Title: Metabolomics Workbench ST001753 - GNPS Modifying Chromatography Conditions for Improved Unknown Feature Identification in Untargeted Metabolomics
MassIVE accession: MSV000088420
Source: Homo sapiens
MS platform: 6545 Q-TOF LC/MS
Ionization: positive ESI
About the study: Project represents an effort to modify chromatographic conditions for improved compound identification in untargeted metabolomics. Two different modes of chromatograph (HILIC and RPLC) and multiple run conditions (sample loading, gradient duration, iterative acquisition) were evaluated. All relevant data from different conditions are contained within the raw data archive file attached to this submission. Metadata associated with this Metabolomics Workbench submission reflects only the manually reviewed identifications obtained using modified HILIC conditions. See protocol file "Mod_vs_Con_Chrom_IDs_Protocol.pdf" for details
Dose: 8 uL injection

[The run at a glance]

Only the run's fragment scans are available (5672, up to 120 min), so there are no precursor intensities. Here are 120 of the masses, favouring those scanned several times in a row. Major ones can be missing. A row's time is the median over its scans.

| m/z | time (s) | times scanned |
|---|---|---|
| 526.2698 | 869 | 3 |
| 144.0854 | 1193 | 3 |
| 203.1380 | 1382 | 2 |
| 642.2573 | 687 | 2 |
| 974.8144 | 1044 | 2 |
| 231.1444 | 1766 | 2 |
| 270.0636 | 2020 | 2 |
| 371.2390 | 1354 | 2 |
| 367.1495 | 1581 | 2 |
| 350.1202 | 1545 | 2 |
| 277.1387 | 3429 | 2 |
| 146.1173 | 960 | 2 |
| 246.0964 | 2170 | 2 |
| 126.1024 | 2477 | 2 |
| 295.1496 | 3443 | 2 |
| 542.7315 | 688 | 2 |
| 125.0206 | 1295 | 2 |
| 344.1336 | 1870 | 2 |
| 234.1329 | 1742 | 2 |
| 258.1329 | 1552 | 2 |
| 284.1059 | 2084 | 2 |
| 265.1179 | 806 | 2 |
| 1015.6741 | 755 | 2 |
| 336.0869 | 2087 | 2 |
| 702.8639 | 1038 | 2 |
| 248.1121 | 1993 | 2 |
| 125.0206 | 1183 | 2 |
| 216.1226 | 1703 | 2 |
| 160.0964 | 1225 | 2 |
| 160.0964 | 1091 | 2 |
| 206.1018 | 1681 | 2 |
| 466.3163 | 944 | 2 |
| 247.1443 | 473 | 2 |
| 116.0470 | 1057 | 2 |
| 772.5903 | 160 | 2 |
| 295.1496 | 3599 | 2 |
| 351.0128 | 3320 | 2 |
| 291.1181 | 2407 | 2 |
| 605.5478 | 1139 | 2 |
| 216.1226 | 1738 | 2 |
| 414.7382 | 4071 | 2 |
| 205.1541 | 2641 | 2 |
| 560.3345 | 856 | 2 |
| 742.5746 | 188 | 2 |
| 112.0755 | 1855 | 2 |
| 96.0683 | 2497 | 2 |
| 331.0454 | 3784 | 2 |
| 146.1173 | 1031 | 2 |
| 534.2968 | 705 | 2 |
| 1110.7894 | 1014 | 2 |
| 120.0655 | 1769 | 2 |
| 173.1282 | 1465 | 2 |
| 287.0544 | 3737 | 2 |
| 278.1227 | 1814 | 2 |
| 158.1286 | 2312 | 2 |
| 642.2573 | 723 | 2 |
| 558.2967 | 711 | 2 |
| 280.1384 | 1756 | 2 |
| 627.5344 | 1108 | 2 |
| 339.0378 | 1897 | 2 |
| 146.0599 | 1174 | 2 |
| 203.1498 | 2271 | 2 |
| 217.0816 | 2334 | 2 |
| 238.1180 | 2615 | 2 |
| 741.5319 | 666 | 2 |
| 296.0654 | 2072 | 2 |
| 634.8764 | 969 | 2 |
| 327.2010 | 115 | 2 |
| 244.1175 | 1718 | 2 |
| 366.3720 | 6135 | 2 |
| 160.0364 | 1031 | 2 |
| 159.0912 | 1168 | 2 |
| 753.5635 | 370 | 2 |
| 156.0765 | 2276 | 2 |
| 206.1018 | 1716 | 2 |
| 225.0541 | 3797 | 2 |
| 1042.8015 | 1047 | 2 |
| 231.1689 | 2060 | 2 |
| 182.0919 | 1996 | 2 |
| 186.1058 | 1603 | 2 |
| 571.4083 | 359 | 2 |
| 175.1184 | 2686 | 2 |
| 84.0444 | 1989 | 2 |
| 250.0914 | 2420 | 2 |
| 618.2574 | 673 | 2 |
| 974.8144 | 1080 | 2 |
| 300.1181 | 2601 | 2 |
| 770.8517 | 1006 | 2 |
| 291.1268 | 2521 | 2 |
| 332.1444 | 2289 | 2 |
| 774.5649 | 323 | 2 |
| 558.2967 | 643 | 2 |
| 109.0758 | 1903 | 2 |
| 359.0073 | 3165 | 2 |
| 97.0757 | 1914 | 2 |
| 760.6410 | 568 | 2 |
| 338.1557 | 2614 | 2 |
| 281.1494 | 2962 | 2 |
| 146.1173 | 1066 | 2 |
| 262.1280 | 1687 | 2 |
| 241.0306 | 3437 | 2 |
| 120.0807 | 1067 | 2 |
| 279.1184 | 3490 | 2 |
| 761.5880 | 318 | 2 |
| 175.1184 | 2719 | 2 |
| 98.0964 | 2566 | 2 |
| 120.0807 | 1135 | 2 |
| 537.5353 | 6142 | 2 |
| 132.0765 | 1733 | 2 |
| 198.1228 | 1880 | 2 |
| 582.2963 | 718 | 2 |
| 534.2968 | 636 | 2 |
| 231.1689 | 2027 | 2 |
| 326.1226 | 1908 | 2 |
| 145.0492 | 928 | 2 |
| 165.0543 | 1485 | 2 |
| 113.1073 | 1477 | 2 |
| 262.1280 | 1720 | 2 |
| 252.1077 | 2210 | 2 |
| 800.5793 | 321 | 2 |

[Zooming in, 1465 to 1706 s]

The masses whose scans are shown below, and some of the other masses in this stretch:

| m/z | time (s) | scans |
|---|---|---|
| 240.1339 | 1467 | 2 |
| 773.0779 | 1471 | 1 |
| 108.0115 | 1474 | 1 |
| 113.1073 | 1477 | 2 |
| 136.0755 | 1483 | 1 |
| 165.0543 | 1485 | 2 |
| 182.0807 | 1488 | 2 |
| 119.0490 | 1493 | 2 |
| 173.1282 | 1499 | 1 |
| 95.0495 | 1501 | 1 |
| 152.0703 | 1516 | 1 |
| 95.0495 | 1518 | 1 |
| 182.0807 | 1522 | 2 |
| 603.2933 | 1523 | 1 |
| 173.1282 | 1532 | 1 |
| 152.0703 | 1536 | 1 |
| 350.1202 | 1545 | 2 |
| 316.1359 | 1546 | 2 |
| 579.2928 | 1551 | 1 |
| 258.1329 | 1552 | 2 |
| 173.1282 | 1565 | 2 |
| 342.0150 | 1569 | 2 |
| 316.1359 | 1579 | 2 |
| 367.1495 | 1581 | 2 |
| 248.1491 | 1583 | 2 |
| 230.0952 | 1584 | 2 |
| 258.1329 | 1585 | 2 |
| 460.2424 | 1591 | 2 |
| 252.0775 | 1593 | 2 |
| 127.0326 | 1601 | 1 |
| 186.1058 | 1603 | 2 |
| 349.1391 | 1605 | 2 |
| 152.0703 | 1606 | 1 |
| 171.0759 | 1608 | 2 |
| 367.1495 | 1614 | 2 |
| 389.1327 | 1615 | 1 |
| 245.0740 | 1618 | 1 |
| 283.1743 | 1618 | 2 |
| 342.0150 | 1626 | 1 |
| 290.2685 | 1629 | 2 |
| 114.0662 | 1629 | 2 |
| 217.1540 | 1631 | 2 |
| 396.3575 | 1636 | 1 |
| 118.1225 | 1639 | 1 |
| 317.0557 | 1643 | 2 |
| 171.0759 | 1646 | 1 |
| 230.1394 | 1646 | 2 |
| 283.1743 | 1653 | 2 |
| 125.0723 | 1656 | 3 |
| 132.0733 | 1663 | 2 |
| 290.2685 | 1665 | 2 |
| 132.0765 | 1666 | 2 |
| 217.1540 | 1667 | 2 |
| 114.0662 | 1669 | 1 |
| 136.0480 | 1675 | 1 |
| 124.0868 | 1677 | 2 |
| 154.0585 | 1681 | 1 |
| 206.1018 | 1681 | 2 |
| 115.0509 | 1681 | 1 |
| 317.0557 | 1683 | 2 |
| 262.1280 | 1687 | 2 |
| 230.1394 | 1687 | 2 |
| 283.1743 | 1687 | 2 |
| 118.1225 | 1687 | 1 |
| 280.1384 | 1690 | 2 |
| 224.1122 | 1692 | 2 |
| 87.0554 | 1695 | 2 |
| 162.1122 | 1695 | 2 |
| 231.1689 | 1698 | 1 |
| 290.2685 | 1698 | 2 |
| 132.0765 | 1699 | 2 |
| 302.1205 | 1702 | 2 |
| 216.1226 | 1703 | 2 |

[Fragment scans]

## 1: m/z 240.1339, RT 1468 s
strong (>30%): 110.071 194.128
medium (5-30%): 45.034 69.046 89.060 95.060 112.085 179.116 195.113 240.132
C11H18N3O3+; most likely C11H17N3O3 as [M+H]+. No structure assigned.
Assigned peaks: 45.034 C2H5O+ | 95.060 C5H7N2+ | 110.071 C5H8N3+ | 194.128 C10H16N3O+ (loss of CH2O2) | 195.113 C10H15N2O2+ (loss of CH3NO) | 240.132 C11H18N3O3+ precursor

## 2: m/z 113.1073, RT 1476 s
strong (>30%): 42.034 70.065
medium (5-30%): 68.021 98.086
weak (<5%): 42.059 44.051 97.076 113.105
Ion formula C6H13N2+; adduct and structure open.
Assigned peaks: 42.034 C2H4N+ (loss of C4H9N) | 70.065 C4H8N+ (loss of C2H5N)

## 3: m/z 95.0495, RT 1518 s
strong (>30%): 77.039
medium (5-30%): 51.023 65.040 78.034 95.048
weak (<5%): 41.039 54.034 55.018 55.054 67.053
Ion formula C6H7O+; adduct and structure open.
Assigned peaks: 41.039 C3H5+ (loss of C3H2O) | 51.023 C4H3+ (loss of C2H4O) | 77.039 C6H5+ (loss of H2O) | 95.048 C6H7O+ precursor

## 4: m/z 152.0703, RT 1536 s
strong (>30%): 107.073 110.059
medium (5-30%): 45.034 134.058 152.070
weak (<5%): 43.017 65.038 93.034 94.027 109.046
Ion formula C8H10NO2+; adduct and structure open.
Assigned peaks: 45.034 C2H5O+ | 65.038 C5H5+ (loss of C3H5NO2) | 107.073 C7H9N+• | 110.059 C6H8NO+ (loss of C2H2O) | 152.070 C8H10NO2+ precursor

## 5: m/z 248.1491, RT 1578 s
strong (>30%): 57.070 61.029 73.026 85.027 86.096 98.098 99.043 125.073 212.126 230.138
C11H22NO5+; most likely C11H21NO5 as [M+H]+. No structure assigned.
Ranked candidates for C11H21NO5 [M+H]+: OCC1OC(O)(CN2CCCCC2)C(O)C1O 40% | 2-(hydroxymethyl)-6-piperidin-1-yloxane-3,4,5-triol, OCC1OC(N2CCCCC2)C(O)C(O)C1O 26% | 3,4,5,6-tetrahydroxy-1-piperidin-1-ylhexan-2-one, O=C(CN1CCCCC1)C(O)C(O)C(O)CO 3% | OCC1(O)OC(CN2CCCCC2)C(O)C1O 3% | other 28%
Assigned peaks: 57.070 C4H9+ | 61.029 C2H5O2+ | 86.096 C5H12N+ | 99.043 C5H7O2+ | 230.138 C11H20NO4+ (loss of H2O)

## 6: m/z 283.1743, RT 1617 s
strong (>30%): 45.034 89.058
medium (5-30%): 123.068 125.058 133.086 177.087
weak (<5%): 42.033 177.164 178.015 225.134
Tentative composition C12H27O7+. Another ion of the same compound would help confirm this.
Assigned peaks: 45.034 C2H5O+ | 133.086 C6H13O3+ | 225.134 C9H21O6+ (loss of C3H6O)

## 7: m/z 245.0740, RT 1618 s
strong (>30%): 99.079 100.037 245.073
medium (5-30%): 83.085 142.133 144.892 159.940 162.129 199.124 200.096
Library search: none. No formula scored well.

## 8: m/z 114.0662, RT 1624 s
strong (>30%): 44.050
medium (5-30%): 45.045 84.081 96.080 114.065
C4H8N3O+; most likely C4H7N3O as [M+H]+. No structure assigned.
Ranked candidates for C4H7N3O [M+H]+: Creatinine, CN1CC(=O)NC1=N 41% | 5-methyl-2,5-dihydro-1H-1,2,4-triazin-6-one, CC1N=CNNC1=O 4% | 2H-1,3-oxazole-3-carboximidamide, N=C(N)N1C=COC1 4% | other 51%
Assigned peaks: 44.050 C2H6N+ (loss of C2H2N2O) | 114.065 C4H8N3O+ precursor

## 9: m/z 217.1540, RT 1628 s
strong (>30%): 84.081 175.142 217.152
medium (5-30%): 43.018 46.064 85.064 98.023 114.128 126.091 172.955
Likely N2-acetyl,N6,N6-dimethyllysine, CC(=O)NC(CCCCN(C)C)C(=O)O (C10H20N2O3, [M+H]+).
Ranked candidates for C10H20N2O3 [M+H]+: N2-acetyl,N6,N6-dimethyllysine, CC(=O)NC(CCCCN(C)C)C(=O)O 70% | other 30%
Assigned peaks: 43.018 C2H3O+ | 46.064 C2H8N+ | 84.081 C5H10N+ | 85.064 C5H9O+ | 98.023 C4H4NO2+ | 114.128 C7H16N+ | 126.091 C7H12NO+ (loss of C3H9NO2) | 217.152 C10H21N2O3+ precursor

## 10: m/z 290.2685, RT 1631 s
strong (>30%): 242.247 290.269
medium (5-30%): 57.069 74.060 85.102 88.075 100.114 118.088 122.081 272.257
[M+H]+ of C16H35NO3; a weak lead is N,N-bis(2-hydroxyethyl)dodecan-1-amine oxide, CCCCCCCCCCCC[N+]([O-])(CCO)CCO or something close to it. Likely class: Organonitrogen compounds.
Ranked candidates for C16H35NO3 [M+H]+: N,N-bis(2-hydroxyethyl)dodecan-1-amine oxide, CCCCCCCCCCCC[N+]([O-])(CCO)CCO 38% | other 62%
Assigned peaks: 57.069 C4H9+ | 74.060 C3H8NO+ | 85.102 C6H13+ | 88.075 C4H10NO+ | 122.081 C4H12NO3+ | 242.247 C15H32NO+ (loss of CH4O2) | 272.257 C16H34NO2+ (loss of H2O) | 290.269 C16H36NO3+ precursor

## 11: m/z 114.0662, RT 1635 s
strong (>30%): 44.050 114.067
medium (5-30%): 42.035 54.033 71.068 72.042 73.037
C4H8N3O+; most likely C4H7N3O as [M+H]+. No structure assigned.
Ranked candidates for C4H7N3O [M+H]+: 3-(N-Nitrosomethylamino)propionitrile, CN(CCC#N)N=O 12% | other 88%
Assigned peaks: 42.035 C2H4N+ (loss of C2H4N2O) | 44.050 C2H6N+ (loss of C2H2N2O) | 54.033 C3H4N+ (loss of CH4N2O) | 114.067 C4H8N3O+ precursor

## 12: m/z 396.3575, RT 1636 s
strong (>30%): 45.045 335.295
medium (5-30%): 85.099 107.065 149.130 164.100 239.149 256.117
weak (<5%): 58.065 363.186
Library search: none. Tentative formulas, best first: C23H46N3O2+ 0.33.

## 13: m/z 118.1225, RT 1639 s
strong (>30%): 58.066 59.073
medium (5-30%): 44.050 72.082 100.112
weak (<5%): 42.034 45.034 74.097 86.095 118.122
Likely N,N-Diethylethanolamine, CCN(CC)CCO (C6H15NO, [M+H]+). Likely class: Organonitrogen compounds.
Ranked candidates for C6H15NO [M+H]+: N,N-Diethylethanolamine, CCN(CC)CCO 80% | other 20%
Assigned peaks: 44.050 C2H6N+ (loss of C4H10O) | 58.066 C3H8N+ (loss of C3H8O) | 72.082 C4H10N+ (loss of C2H6O) | 74.097 C4H12N+ (loss of C2H4O) | 100.112 C6H14N+ (loss of H2O) | 118.122 C6H16NO+ precursor

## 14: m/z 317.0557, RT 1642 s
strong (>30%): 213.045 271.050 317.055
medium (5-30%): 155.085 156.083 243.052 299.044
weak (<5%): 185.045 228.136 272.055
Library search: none. Tentative formulas, best first: C13H14N2NaO4S+ 0.11. Mass differences fit H2O to 299.044, CH2O2 to 271.050. By mass alone: 155.085 C12H11+.

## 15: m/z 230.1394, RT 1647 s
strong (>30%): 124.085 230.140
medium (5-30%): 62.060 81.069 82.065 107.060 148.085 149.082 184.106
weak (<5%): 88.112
Ion formula C12H16N5+; adduct and structure open. A better scan would help confirm this.

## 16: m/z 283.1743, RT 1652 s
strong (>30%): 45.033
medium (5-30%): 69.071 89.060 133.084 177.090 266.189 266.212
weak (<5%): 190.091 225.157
Tentatively Hexaethylene glycol, OCCOCCOCCOCCOCCOCCO (C12H26O7, [M+H]+). Likely class: Organooxygen compounds. A better scan would help confirm this.
Ranked candidates for C12H26O7 [M+H]+: Hexaethylene glycol, OCCOCCOCCOCCOCCOCCO 66% | other 34%
Assigned peaks: 45.033 C2H5O+ | 89.060 C4H9O2+

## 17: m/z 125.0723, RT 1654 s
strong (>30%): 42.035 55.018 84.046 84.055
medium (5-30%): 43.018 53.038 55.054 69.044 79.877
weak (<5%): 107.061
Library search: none. No formula scored well. By mass alone: 55.054 C4H7+, 55.018 C3H3O+, 43.018 C2H3O+, 42.035 C2H4N+.

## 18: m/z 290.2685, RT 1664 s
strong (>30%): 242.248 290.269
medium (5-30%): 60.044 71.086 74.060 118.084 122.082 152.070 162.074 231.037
[M+H]+ of C16H35NO3; a weak lead is N,N-bis(2-hydroxyethyl)dodecan-1-amine oxide, CCCCCCCCCCCC[N+]([O-])(CCO)CCO or something close to it.
Ranked candidates for C16H35NO3 [M+H]+: N,N-bis(2-hydroxyethyl)dodecan-1-amine oxide, CCCCCCCCCCCC[N+]([O-])(CCO)CCO 29% | other 71%
Assigned peaks: 60.044 C2H6NO+ | 71.086 C5H11+ | 74.060 C3H8NO+ | 242.248 C15H32NO+ (loss of CH4O2) | 290.269 C16H36NO3+ precursor

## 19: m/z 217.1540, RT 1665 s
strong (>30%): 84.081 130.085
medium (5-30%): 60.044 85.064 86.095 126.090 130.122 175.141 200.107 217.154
Tentatively N2-acetyl,N6,N6-dimethyllysine, CC(=O)NC(CCCCN(C)C)C(=O)O (C10H20N2O3, [M+H]+).
Ranked candidates for C10H20N2O3 [M+H]+: N2-acetyl,N6,N6-dimethyllysine, CC(=O)NC(CCCCN(C)C)C(=O)O 67% | other 33%
Assigned peaks: 60.044 C2H6NO+ | 84.081 C5H10N+ | 85.064 C5H9O+ | 130.122 C7H16NO+ (loss of C3H5NO2) | 217.154 C10H21N2O3+ precursor

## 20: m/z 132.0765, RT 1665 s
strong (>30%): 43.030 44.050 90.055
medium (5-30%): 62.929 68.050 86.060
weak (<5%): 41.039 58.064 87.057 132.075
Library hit: Creatine; C4H9N3O2; [M+H]+; CN(CC(=O)O)C(=N)N.
Assigned peaks: 44.050 C2H6N+ (loss of C2H4N2O2) | 90.055 C3H8NO2+ (loss of CH2N2)

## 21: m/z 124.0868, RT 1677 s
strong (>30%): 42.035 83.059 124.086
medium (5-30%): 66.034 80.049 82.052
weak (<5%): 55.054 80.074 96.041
Ion formula C6H10N3+; adduct and structure open.
Assigned peaks: 42.035 C2H4N+ (loss of C4H6N2) | 66.034 C4H4N+ (loss of C2H6N2) | 80.049 C5H6N+ (loss of CH4N2) | 83.059 C4H7N2+ (loss of C2H3N) | 124.086 C6H10N3+ precursor

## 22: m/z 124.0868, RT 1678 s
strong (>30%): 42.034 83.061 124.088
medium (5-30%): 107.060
Ion formula C6H10N3+; adduct and structure open.
Assigned peaks: 42.034 C2H4N+ (loss of C4H6N2) | 83.061 C4H7N2+ (loss of C2H3N) | 107.060 C6H7N2+ (loss of NH3) | 124.088 C6H10N3+ precursor

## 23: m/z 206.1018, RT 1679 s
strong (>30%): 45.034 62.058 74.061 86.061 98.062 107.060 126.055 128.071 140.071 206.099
Ion formula C8H16NO5+; adduct and structure open.
Ranked candidates for C8H15NO5 [M+H]+: 2-(Acetylamino)-2,6-Dideoxy-Alpha-Galactopyranose, CC(=O)NC1C(O)OC(C)C(O)C1O 25% | 4-acetamido-4,6-dideoxy-galactose, CC(=O)NC1C(C)OC(O)C(O)C1O 5% | other 70%
Assigned peaks: 45.034 C2H5O+ | 86.061 C4H8NO+ | 126.055 C6H8NO2+ | 128.071 C6H10NO2+ (loss of C2H6O3) | 140.071 C7H10NO2+

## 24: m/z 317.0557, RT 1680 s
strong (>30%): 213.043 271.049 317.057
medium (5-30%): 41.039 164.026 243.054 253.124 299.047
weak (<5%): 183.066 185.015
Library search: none. No formula scored well. Mass differences fit CH2O2 to 271.049. By mass alone: 41.039 C3H5+.

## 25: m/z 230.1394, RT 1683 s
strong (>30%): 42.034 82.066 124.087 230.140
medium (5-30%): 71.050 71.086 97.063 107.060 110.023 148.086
Ion formula C12H16N5+; adduct and structure open.
Assigned peaks: 42.034 C2H4N+ | 71.086 C5H11+ | 82.066 C5H8N+ | 107.060 C6H7N2+ | 124.087 C6H10N3+ | 230.140 C12H16N5+ precursor

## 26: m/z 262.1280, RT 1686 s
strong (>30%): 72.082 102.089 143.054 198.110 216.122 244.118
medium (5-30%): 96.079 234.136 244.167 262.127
Ion formula C11H20NO6+; adduct and structure open. A better scan would help confirm this.

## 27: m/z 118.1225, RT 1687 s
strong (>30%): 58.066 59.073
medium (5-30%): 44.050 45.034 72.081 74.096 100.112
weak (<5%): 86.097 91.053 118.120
Likely N,N-Diethylethanolamine, CCN(CC)CCO (C6H15NO, [M+H]+).
Ranked candidates for C6H15NO [M+H]+: N,N-Diethylethanolamine, CCN(CC)CCO 80% | other 20%
Assigned peaks: 44.050 C2H6N+ (loss of C4H10O) | 45.034 C2H5O+ (loss of C4H11N) | 58.066 C3H8N+ (loss of C3H8O) | 72.081 C4H10N+ (loss of C2H6O) | 74.096 C4H12N+ (loss of C2H4O) | 100.112 C6H14N+ (loss of H2O)

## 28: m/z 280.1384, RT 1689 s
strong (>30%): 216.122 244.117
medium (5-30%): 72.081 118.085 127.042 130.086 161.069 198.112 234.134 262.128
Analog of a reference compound (CC(C)(C)C(N)C(=O)OCC(=O)C(O)C(O)C(O)CO); mass difference -14.0157, -CH2. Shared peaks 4, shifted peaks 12. So [M+H]+ of C11H21NO7. The link is tentative.
Assigned peaks: 72.081 C4H10N+ | 118.085 C5H12NO2+ | 130.086 C6H12NO2+ | 198.112 C10H16NO3+ | 216.122 C10H18NO4+ (loss of CH2O2 + H2O) | 234.134 C10H20NO5+ (loss of CH2O2) | 244.117 C11H18NO5+ (loss of 2 H2O) | 262.128 C11H20NO6+ (loss of H2O)

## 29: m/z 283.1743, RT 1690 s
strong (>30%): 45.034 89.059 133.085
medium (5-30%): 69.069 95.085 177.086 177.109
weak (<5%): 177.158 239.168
Tentatively Hexaethylene glycol, OCCOCCOCCOCCOCCOCCO (C12H26O7, [M+H]+).
Ranked candidates for C12H26O7 [M+H]+: Hexaethylene glycol, OCCOCCOCCOCCOCCOCCO 68% | other 32%
Assigned peaks: 45.034 C2H5O+ | 89.059 C4H9O2+ | 95.085 C7H11+ | 133.085 C6H13O3+

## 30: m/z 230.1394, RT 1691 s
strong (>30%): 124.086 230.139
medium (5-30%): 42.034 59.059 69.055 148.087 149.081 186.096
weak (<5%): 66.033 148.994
Ion formula C12H16N5+; adduct and structure open.
Assigned peaks: 42.034 C2H4N+ | 66.033 C4H4N+ | 124.086 C6H10N3+ | 148.087 C8H10N3+ (loss of C4H6N2) | 230.139 C12H16N5+ precursor

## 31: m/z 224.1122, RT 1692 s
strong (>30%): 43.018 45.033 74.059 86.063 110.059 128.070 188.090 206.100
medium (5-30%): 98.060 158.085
C8H18NO6+; most likely C8H17NO6 as [M+H]+. No structure assigned.
Assigned peaks: 43.018 C2H3O+ | 45.033 C2H5O+ | 74.059 C3H8NO+ | 98.060 C5H8NO+ | 128.070 C6H10NO2+ | 188.090 C8H14NO4+ (loss of 2 H2O)

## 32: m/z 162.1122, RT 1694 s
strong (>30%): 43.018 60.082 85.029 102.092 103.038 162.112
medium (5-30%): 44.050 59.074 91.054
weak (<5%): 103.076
Ion formula C7H16NO3+; adduct and structure open.
Assigned peaks: 43.018 C2H3O+ | 44.050 C2H6N+ | 60.082 C3H10N+ | 85.029 C4H5O2+ | 91.054 C7H7+ | 102.092 C5H12NO+ (loss of C2H4O2) | 103.038 C4H7O3+ (loss of C3H9N) | 162.112 C7H16NO3+ precursor

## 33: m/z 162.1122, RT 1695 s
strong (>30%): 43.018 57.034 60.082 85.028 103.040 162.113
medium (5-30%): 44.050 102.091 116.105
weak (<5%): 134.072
Ion formula C7H16NO3+; adduct and structure open.
Assigned peaks: 43.018 C2H3O+ | 44.050 C2H6N+ | 57.034 C3H5O+ | 60.082 C3H10N+ | 85.028 C4H5O2+ | 102.091 C5H12NO+ (loss of C2H4O2) | 103.040 C4H7O3+ (loss of C3H9N) | 162.113 C7H16NO3+ precursor

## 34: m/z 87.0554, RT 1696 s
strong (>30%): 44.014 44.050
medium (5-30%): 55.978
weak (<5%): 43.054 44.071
C3H7N2O+; most likely C3H6N2O as [M+H]+. No structure assigned.
Ranked candidates for C3H6N2O [M+H]+: 2-Imidazolidinone, O=C1NCCN1 32% | 4-methyl-1,3-diazetidin-2-one, CC1NC(=O)N1 5% | 4,5-dihydro-1,3-oxazol-2-amine, NC1=NCCO1 3% | other 60%
Assigned peaks: 44.014 CH2NO+ (loss of C2H5N) | 44.050 C2H6N+ (loss of HNCO)

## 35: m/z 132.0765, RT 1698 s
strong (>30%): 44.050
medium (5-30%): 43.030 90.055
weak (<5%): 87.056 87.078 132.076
[M+H]+ of C4H9N3O2: Creatine, CN(CC(=O)O)C(=N)N.
Ranked candidates for C4H9N3O2 [M+H]+: Creatine, CN(CC(=O)O)C(=N)N 91% | other 9%
Assigned peaks: 44.050 C2H6N+ (loss of C2H4N2O2) | 90.055 C3H8NO2+ (loss of CH2N2) | 132.076 C4H10N3O2+ precursor

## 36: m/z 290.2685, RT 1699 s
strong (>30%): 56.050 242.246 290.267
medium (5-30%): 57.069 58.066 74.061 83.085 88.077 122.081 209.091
Ion formula C16H36NO3+; adduct and structure open. A better scan would help confirm this.

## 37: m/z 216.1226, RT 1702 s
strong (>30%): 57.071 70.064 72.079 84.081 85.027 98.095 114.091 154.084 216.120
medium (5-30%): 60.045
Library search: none. No formula scored well. Mass differences fit C5H8O4 to 84.081. By mass alone: 114.091 C6H12NO+, 84.081 C5H10N+, 60.045 C2H6NO+, 57.071 C4H9+.

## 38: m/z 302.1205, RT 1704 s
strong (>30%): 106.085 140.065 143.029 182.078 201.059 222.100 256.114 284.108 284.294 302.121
Ion formula C11H21NNaO7+; adduct and structure open.

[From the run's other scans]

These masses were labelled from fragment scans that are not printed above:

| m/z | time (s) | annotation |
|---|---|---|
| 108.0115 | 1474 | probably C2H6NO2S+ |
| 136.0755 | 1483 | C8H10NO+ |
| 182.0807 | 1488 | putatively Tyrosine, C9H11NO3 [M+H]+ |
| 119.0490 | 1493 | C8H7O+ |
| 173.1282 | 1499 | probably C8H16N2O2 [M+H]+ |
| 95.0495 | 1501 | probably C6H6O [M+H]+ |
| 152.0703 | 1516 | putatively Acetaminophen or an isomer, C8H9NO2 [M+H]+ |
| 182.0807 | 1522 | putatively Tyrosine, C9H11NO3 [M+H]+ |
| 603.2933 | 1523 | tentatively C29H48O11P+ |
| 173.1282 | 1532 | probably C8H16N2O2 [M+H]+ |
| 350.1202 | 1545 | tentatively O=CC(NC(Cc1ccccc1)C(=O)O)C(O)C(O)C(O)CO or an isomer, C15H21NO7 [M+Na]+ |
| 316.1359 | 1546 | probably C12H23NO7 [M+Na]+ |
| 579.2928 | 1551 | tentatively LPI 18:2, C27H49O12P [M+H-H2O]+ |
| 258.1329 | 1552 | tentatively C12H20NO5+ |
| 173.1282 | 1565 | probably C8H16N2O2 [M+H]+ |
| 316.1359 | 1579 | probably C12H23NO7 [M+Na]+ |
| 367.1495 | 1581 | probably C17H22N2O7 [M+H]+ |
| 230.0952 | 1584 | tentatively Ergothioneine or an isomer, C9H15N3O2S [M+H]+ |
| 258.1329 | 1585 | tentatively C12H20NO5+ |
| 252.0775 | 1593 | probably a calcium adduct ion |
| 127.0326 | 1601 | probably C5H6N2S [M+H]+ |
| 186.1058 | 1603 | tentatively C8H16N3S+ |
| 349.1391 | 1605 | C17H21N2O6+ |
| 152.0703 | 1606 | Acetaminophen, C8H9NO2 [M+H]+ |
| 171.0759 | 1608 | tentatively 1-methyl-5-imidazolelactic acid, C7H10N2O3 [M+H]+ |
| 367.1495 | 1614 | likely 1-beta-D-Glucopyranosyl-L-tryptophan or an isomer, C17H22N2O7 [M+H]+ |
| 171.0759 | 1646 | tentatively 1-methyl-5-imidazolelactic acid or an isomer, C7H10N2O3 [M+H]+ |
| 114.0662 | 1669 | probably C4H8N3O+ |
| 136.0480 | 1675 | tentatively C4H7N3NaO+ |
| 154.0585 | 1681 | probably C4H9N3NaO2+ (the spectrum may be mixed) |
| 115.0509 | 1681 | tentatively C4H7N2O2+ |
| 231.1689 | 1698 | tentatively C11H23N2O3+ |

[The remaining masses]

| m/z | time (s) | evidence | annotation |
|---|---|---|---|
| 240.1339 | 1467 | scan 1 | probably C11H17N3O3 [M+H]+ |
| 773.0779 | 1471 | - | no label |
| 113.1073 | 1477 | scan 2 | C6H13N2+ |
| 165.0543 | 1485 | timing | probably [M+H-NH3]+ of the molecule that gives 182.0807 (putatively Tyrosine) |
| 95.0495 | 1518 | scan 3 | C6H7O+ |
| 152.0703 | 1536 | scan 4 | C8H10NO2+ |
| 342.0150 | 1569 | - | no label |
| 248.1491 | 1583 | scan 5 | probably C11H21NO5 [M+H]+ |
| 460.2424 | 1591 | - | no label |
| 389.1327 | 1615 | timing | probably [M+Na]+ of the molecule that gives 367.1495 (likely 1-beta-D-Glucopyranosyl-L-tryptophan or an isomer) |
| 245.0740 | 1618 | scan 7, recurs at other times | no label (perhaps background, or a peak's tail) |
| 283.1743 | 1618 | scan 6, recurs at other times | tentatively C12H27O7+ (perhaps background, or a peak's tail) |
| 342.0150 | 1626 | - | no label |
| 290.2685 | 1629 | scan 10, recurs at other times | tentatively N,N-bis(2-hydroxyethyl)dodecan-1-amine oxide or an isomer, C16H35NO3 [M+H]+, usually a lab contaminant (perhaps background, or a peak's tail) |
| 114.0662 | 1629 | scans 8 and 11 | probably C4H7N3O [M+H]+ |
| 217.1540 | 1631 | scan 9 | likely N2-acetyl,N6,N6-dimethyllysine, C10H20N2O3 [M+H]+ |
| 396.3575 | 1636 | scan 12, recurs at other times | no label (perhaps background, or a peak's tail) |
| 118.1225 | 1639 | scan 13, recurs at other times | likely N,N-Diethylethanolamine, C6H15NO [M+H]+, usually a lab contaminant (perhaps background, or a peak's tail) |
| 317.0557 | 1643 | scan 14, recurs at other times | no label (perhaps background, or a peak's tail) |
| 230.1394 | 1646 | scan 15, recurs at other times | probably C12H16N5+ (perhaps background, or a peak's tail) |
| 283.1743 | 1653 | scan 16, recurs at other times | tentatively Hexaethylene glycol, C12H26O7 [M+H]+, usually a lab contaminant (perhaps background, or a peak's tail) |
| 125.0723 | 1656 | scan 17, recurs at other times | no label (perhaps background, or a peak's tail) |
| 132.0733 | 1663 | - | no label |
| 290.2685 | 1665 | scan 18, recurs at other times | tentatively N,N-bis(2-hydroxyethyl)dodecan-1-amine oxide or an isomer, C16H35NO3 [M+H]+, usually a lab contaminant (perhaps background, or a peak's tail) |
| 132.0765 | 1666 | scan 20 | putatively Creatine, C4H9N3O2 [M+H]+ |
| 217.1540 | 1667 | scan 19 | tentatively N2-acetyl,N6,N6-dimethyllysine, C10H20N2O3 [M+H]+ |
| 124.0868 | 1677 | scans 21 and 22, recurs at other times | C6H10N3+ (perhaps background, or a peak's tail) |
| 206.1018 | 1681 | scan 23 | C8H16NO5+ |
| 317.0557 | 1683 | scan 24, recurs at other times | no label (perhaps background, or a peak's tail) |
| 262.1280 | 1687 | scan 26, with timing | probably [M+H-H2O]+ of the molecule that gives 280.1384 (C11H21NO7) |
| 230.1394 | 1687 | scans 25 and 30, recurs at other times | C12H16N5+ (perhaps background, or a peak's tail) |
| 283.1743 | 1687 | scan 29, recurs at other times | tentatively Hexaethylene glycol, C12H26O7 [M+H]+, usually a lab contaminant (perhaps background, or a peak's tail) |
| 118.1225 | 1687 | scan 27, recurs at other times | likely N,N-Diethylethanolamine, C6H15NO [M+H]+, usually a lab contaminant (perhaps background, or a peak's tail) |
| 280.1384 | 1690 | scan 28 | probably C11H21NO7 [M+H]+ |
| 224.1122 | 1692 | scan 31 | probably C8H17NO6 [M+H]+ |
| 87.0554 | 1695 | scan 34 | probably C3H6N2O [M+H]+ |
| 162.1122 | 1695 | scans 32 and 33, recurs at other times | C7H16NO3+ (perhaps background, or a peak's tail) |
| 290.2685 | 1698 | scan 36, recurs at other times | probably C16H36NO3+ (perhaps background, or a peak's tail) |
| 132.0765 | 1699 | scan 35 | Creatine, C4H9N3O2 [M+H]+ |
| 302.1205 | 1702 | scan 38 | probably C11H21NNaO7+ |
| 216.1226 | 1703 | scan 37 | no label |

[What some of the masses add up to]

- At 1488 s, 2 masses probably come from one molecule, putatively Tyrosine (C9H11NO3): 182.0807 [M+H]+ and 165.0543 [M+H-NH3]+.
- At 1614 s, 2 masses probably come from one molecule, likely 1-beta-D-Glucopyranosyl-L-tryptophan or an isomer (C17H22N2O7): 367.1495 [M+H]+ and 389.1327 [M+Na]+.
- At 1690 s, 2 masses probably come from one molecule, C11H21NO7: 280.1384 [M+H]+ and 262.1280 [M+H-H2O]+.